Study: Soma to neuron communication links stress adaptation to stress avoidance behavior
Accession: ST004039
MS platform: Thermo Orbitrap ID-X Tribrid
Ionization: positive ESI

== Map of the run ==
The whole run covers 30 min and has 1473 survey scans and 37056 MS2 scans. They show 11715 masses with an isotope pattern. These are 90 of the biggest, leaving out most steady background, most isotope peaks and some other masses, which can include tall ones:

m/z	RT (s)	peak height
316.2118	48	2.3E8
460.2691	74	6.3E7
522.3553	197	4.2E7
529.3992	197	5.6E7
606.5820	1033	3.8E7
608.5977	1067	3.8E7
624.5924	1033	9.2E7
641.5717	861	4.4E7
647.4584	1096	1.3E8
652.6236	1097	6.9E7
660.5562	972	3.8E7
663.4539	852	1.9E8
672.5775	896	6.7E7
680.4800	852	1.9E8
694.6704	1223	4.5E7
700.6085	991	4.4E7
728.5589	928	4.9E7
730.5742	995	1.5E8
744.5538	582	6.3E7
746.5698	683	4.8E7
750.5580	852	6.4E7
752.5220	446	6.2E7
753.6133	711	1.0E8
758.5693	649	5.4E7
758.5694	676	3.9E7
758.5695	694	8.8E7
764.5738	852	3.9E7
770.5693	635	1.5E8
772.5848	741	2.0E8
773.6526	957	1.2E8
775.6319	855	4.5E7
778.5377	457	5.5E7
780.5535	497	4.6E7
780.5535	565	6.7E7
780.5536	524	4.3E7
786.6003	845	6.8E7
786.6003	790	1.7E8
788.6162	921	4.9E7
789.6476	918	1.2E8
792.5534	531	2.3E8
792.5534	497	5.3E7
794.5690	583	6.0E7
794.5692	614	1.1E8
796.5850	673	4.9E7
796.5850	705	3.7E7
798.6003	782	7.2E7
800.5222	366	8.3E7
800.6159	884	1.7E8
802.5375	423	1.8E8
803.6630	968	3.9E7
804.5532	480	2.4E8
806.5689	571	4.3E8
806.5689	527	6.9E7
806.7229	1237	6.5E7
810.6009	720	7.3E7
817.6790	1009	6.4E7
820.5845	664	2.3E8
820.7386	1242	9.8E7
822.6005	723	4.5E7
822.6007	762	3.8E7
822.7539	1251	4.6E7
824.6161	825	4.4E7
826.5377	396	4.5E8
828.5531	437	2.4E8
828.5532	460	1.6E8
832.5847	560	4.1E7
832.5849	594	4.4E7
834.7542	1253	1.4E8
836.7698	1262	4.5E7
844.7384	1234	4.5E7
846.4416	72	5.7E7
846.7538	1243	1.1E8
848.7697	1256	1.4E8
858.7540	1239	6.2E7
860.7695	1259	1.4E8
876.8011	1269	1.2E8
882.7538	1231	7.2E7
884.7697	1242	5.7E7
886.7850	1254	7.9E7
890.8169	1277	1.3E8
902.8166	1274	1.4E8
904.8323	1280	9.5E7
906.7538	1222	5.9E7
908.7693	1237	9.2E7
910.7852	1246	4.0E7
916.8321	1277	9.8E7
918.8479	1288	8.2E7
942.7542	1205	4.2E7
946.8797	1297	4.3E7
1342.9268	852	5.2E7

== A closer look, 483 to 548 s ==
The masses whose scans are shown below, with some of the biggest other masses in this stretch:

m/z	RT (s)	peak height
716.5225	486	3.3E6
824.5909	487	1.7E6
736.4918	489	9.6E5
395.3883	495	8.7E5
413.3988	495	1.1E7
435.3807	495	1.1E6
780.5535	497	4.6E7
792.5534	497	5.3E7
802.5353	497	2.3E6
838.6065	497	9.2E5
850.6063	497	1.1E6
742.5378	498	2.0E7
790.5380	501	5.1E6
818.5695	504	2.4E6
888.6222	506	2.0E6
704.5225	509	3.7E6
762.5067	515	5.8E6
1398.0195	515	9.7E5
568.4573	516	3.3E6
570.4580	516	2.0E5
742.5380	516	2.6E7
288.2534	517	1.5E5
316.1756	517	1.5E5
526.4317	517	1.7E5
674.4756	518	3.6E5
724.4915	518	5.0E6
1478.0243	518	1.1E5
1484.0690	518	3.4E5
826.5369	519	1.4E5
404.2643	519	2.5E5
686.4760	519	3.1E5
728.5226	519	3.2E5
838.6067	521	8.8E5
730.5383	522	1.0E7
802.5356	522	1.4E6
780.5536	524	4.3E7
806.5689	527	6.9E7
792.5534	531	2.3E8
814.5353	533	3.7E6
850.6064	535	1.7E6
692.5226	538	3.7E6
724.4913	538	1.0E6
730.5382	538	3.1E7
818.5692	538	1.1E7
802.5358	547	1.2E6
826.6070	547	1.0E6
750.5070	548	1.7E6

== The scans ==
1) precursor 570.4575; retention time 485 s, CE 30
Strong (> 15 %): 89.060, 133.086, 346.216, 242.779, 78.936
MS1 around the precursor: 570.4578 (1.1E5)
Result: Likely formula C29H60O9 ([M+NH4]+, ion C29H64NO9+). Likely class: Organooxygen compounds. A better scan would help confirm this.
Structure candidates for C29H60O9 [M+NH4]+, most likely first:
CCCCCCCCCCCCCOCCOCCOCCOCCOCCOCCOCCOCCO, p=0.29
CC(C)CCCCCCCCCCOCCOCCOCCOCCOCCOCCOCCOCCO, p=0.04
CCCCCCCCCCCCOCC(C)OCCOCCOCCOCCOCCOCCOCCO, p=0.03
something else, p=0.64
Fragment ions:
m/z 89.060 C4H9O2+
m/z 133.086 C6H13O3+

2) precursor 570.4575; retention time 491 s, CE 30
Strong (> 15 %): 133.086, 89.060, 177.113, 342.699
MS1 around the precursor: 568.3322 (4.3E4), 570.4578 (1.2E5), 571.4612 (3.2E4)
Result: Likely formula C29H60O9 ([M+NH4]+, ion C29H64NO9+).
Fragment ions:
m/z 89.060 C4H9O2+
m/z 133.086 C6H13O3+
m/z 177.113 C8H17O4+

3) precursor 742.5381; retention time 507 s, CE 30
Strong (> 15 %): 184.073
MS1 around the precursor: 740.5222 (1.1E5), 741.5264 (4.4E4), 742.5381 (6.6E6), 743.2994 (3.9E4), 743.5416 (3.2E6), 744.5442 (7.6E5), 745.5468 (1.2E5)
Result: Likely formula C41H76NO8P ([M+H]+, ion C41H77NO8P+). Likely class: Glycerophospholipids.
Fragment ions:
m/z 184.073 C5H15NO4P+

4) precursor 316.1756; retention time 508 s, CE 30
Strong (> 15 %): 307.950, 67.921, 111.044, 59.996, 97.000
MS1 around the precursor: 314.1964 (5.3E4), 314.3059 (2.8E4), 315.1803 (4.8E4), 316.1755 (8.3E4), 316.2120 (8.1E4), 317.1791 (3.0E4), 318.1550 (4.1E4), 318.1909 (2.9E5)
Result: Tentative composition C15H26NO6+. A better scan would help confirm this. Much of the strong signal is not assigned to this ion.

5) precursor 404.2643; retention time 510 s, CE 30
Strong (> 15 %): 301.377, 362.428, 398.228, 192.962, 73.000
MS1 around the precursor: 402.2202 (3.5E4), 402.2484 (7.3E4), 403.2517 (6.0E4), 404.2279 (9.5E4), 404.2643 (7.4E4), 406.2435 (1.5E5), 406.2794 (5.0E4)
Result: Tentative composition C20H38NO7+. A better scan would help confirm this. Much of the strong signal is not assigned to this ion. The spectrum may be mixed.

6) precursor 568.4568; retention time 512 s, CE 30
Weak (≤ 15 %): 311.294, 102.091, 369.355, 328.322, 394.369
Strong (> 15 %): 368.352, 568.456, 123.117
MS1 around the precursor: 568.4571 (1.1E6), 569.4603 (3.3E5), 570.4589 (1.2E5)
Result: Tentative composition C33H62NO6+.
Fragment ions:
m/z 102.091 C5H12NO+
m/z 123.117 C9H15+
m/z 311.294 C20H39O2+
m/z 368.352 C23H46NO2+
m/z 568.456 C33H62NO6+ precursor

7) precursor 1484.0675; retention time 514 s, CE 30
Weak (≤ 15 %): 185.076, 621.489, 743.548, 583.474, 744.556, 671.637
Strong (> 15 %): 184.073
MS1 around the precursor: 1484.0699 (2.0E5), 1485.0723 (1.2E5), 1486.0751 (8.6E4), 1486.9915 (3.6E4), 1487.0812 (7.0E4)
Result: Tentative composition C82H153N2O16P2+.
Fragment ions:
m/z 184.073 C5H15NO4P+

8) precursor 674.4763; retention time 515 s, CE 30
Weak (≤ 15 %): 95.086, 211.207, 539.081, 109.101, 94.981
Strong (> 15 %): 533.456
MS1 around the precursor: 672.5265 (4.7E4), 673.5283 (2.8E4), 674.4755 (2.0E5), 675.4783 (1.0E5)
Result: PE 31:2, C36H68NO8P, [M+H]+; phosphatidylethanolamine by its class-specific fragments.
Fragment ions:
m/z 95.086 C7H11+
m/z 109.101 C8H13+
m/z 533.456 C34H61O4+

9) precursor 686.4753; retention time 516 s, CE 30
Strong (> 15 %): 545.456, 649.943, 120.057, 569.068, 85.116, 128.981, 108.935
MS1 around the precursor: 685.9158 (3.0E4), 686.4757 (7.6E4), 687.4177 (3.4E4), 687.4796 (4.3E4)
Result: [M+H]+ of PE 32:3, C37H68NO8P (rule-based lipid annotation).
Fragment ions:
m/z 128.981 C4HO5+
m/z 545.456 C35H61O4+

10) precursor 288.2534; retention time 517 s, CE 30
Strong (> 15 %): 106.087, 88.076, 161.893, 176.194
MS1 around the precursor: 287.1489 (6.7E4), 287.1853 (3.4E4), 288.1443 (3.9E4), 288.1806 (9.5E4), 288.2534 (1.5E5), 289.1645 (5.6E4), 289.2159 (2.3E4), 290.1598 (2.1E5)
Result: Likely formula C16H33NO3 ([M+H]+, ion C16H34NO3+).
Structure candidates for C16H33NO3 [M+H]+, most likely first:
Lauryl diethanolamide, CCCCCCCCCCCC(=O)N(CCO)CCO, p=0.32
something else, p=0.68
Fragment ions:
m/z 88.076 C4H10NO+
m/z 106.087 C4H12NO2+

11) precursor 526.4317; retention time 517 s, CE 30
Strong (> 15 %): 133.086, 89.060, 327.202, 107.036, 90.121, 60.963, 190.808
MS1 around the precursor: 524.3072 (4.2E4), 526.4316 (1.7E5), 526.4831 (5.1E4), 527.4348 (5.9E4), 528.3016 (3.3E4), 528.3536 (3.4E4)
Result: Ion formula C27H60NO8+; adduct and structure open. Likely class: Organooxygen compounds.

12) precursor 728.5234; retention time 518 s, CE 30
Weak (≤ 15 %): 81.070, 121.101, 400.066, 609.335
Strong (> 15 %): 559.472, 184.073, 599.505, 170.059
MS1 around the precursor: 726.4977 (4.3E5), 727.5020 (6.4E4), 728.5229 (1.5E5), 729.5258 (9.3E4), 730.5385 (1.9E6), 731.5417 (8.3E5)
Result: Level 3: PC 32:3 | C40H74NO8P | [M+H]+.
Fragment ions:
m/z 81.070 C6H9+
m/z 121.101 C9H13+
m/z 184.073 C5H15NO4P+
m/z 559.472 C36H63O4+

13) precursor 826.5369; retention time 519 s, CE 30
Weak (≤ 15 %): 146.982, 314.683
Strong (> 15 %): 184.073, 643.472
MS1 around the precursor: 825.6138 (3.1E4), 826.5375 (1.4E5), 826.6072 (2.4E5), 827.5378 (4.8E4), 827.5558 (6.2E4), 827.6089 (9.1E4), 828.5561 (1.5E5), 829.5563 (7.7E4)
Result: Ion formula C46H78NNaO8P+; adduct and structure open. Likely class: Glycerophospholipids. This ion alone may not settle the call.
Fragment ions:
m/z 146.982 C2H5NaO4P+
m/z 643.472 C43H63O4+

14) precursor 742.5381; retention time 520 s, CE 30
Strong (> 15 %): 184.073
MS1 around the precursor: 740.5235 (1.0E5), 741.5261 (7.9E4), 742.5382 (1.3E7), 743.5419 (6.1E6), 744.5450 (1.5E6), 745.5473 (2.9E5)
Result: Likely formula C41H76NO8P ([M+H]+, ion C41H77NO8P+). Likely class: Glycerophospholipids.
Fragment ions:
m/z 184.073 C5H15NO4P+

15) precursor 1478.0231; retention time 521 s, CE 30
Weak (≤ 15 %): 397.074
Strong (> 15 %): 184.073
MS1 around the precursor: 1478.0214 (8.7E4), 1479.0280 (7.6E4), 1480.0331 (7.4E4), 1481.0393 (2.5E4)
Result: Tentatively the lipid PC 32:3 (C40H74NO8P, [2M+Na]+). This ion alone may not settle the call.

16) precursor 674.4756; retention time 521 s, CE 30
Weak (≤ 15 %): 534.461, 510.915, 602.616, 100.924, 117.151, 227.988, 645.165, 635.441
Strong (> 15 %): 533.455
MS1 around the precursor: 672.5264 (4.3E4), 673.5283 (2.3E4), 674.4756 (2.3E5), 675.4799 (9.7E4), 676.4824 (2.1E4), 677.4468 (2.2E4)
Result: Fragments are those of a phosphatidylethanolamine. Mass fits PE 31:2, C36H68NO8P, as [M+H]+.
Fragment ions:
m/z 533.455 C34H61O4+

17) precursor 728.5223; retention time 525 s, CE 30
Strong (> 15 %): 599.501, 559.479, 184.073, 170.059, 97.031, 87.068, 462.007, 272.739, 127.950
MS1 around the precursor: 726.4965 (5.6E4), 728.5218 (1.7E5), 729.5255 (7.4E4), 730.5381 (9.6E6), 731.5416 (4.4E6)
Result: Fragments are those of a phosphatidylcholine. Mass fits PC 32:3, C40H74NO8P, as [M+H]+. Sum composition; the individual chains are not resolved.
Fragment ions:
m/z 170.059 C11H8NO+
m/z 184.073 C5H15NO4P+
m/z 599.501 C39H67O4+

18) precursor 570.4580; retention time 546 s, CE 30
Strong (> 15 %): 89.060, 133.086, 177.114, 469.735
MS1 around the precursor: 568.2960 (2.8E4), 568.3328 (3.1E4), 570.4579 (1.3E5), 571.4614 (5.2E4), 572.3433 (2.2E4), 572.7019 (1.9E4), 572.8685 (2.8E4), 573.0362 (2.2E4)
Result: Ion formula C29H64NO9+; adduct and structure open. Likely class: Organooxygen compounds. A better scan would help confirm this.
Fragment ions:
m/z 89.060 C4H9O2+
m/z 133.086 C6H13O3+
m/z 177.114 C11H15NO+•

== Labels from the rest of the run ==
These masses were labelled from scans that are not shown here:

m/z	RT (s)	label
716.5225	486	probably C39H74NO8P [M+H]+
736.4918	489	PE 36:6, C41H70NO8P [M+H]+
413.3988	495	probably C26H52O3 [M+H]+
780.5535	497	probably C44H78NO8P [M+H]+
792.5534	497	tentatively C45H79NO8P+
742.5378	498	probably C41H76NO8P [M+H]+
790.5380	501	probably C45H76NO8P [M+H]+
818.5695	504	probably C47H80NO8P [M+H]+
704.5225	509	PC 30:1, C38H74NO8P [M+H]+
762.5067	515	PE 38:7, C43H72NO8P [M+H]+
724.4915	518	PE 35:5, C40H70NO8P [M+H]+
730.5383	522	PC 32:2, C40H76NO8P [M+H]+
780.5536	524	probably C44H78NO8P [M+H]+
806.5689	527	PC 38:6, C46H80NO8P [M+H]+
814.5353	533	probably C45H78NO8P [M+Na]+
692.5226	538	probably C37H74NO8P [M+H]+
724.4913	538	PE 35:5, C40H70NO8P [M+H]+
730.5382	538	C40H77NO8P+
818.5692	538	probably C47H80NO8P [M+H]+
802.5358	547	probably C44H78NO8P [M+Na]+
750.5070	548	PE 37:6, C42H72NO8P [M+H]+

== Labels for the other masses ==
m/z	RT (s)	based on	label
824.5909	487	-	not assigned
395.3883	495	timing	probably [M+H-H2O]+ of the molecule that gives 413.3988 (C26H52O3)
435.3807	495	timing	probably [M+Na]+ of the molecule that gives 413.3988 (C26H52O3)
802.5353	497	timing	probably [M+Na]+ of the molecule that gives 780.5535 (C44H78NO8P)
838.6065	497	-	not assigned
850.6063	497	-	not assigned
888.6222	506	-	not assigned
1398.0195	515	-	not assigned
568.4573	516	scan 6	tentatively C33H62NO6+
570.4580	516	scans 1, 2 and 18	probably C29H60O9 [M+NH4]+
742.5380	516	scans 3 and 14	probably C41H76NO8P [M+H]+
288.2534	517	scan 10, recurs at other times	probably C16H33NO3 [M+H]+ (perhaps background, or a peak's tail)
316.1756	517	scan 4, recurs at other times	tentatively C15H26NO6+ (the spectrum may be mixed) (perhaps background, or a peak's tail)
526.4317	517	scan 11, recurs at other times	C27H60NO8+ (perhaps background, or a peak's tail)
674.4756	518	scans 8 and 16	PE 31:2, C36H68NO8P [M+H]+
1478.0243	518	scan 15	tentatively PC 32:3, C40H74NO8P [2M+Na]+
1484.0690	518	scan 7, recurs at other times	tentatively C82H153N2O16P2+ (perhaps background, or a peak's tail)
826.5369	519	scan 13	probably C46H78NNaO8P+
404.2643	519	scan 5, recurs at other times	tentatively C20H38NO7+ (the spectrum may be mixed) (perhaps background, or a peak's tail)
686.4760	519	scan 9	PE 32:3, C37H68NO8P [M+H]+
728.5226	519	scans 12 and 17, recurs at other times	PC 32:3, C40H74NO8P [M+H]+ (perhaps background, or a peak's tail)
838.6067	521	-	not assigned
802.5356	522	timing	probably [M+Na]+ of the molecule that gives 780.5536 (C44H78NO8P)
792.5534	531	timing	probably [M+H]+ of the molecule that gives 814.5353 (C45H78NO8P)
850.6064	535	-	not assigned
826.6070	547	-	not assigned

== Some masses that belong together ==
- At 495 s, 3 masses probably come from one molecule, C26H52O3: 413.3988 [M+H]+, 435.3807 [M+Na]+ and 395.3883 [M+H-H2O]+.
- At 497 s, 2 masses probably come from one molecule, C44H78NO8P: 780.5535 [M+H]+ and 802.5353 [M+Na]+.
- At 524 s, 2 masses probably come from one molecule, C44H78NO8P: 780.5536 [M+H]+ and 802.5356 [M+Na]+.
- At 533 s, 2 masses probably come from one molecule, C45H78NO8P: 814.5353 [M+Na]+ and 792.5534 [M+H]+.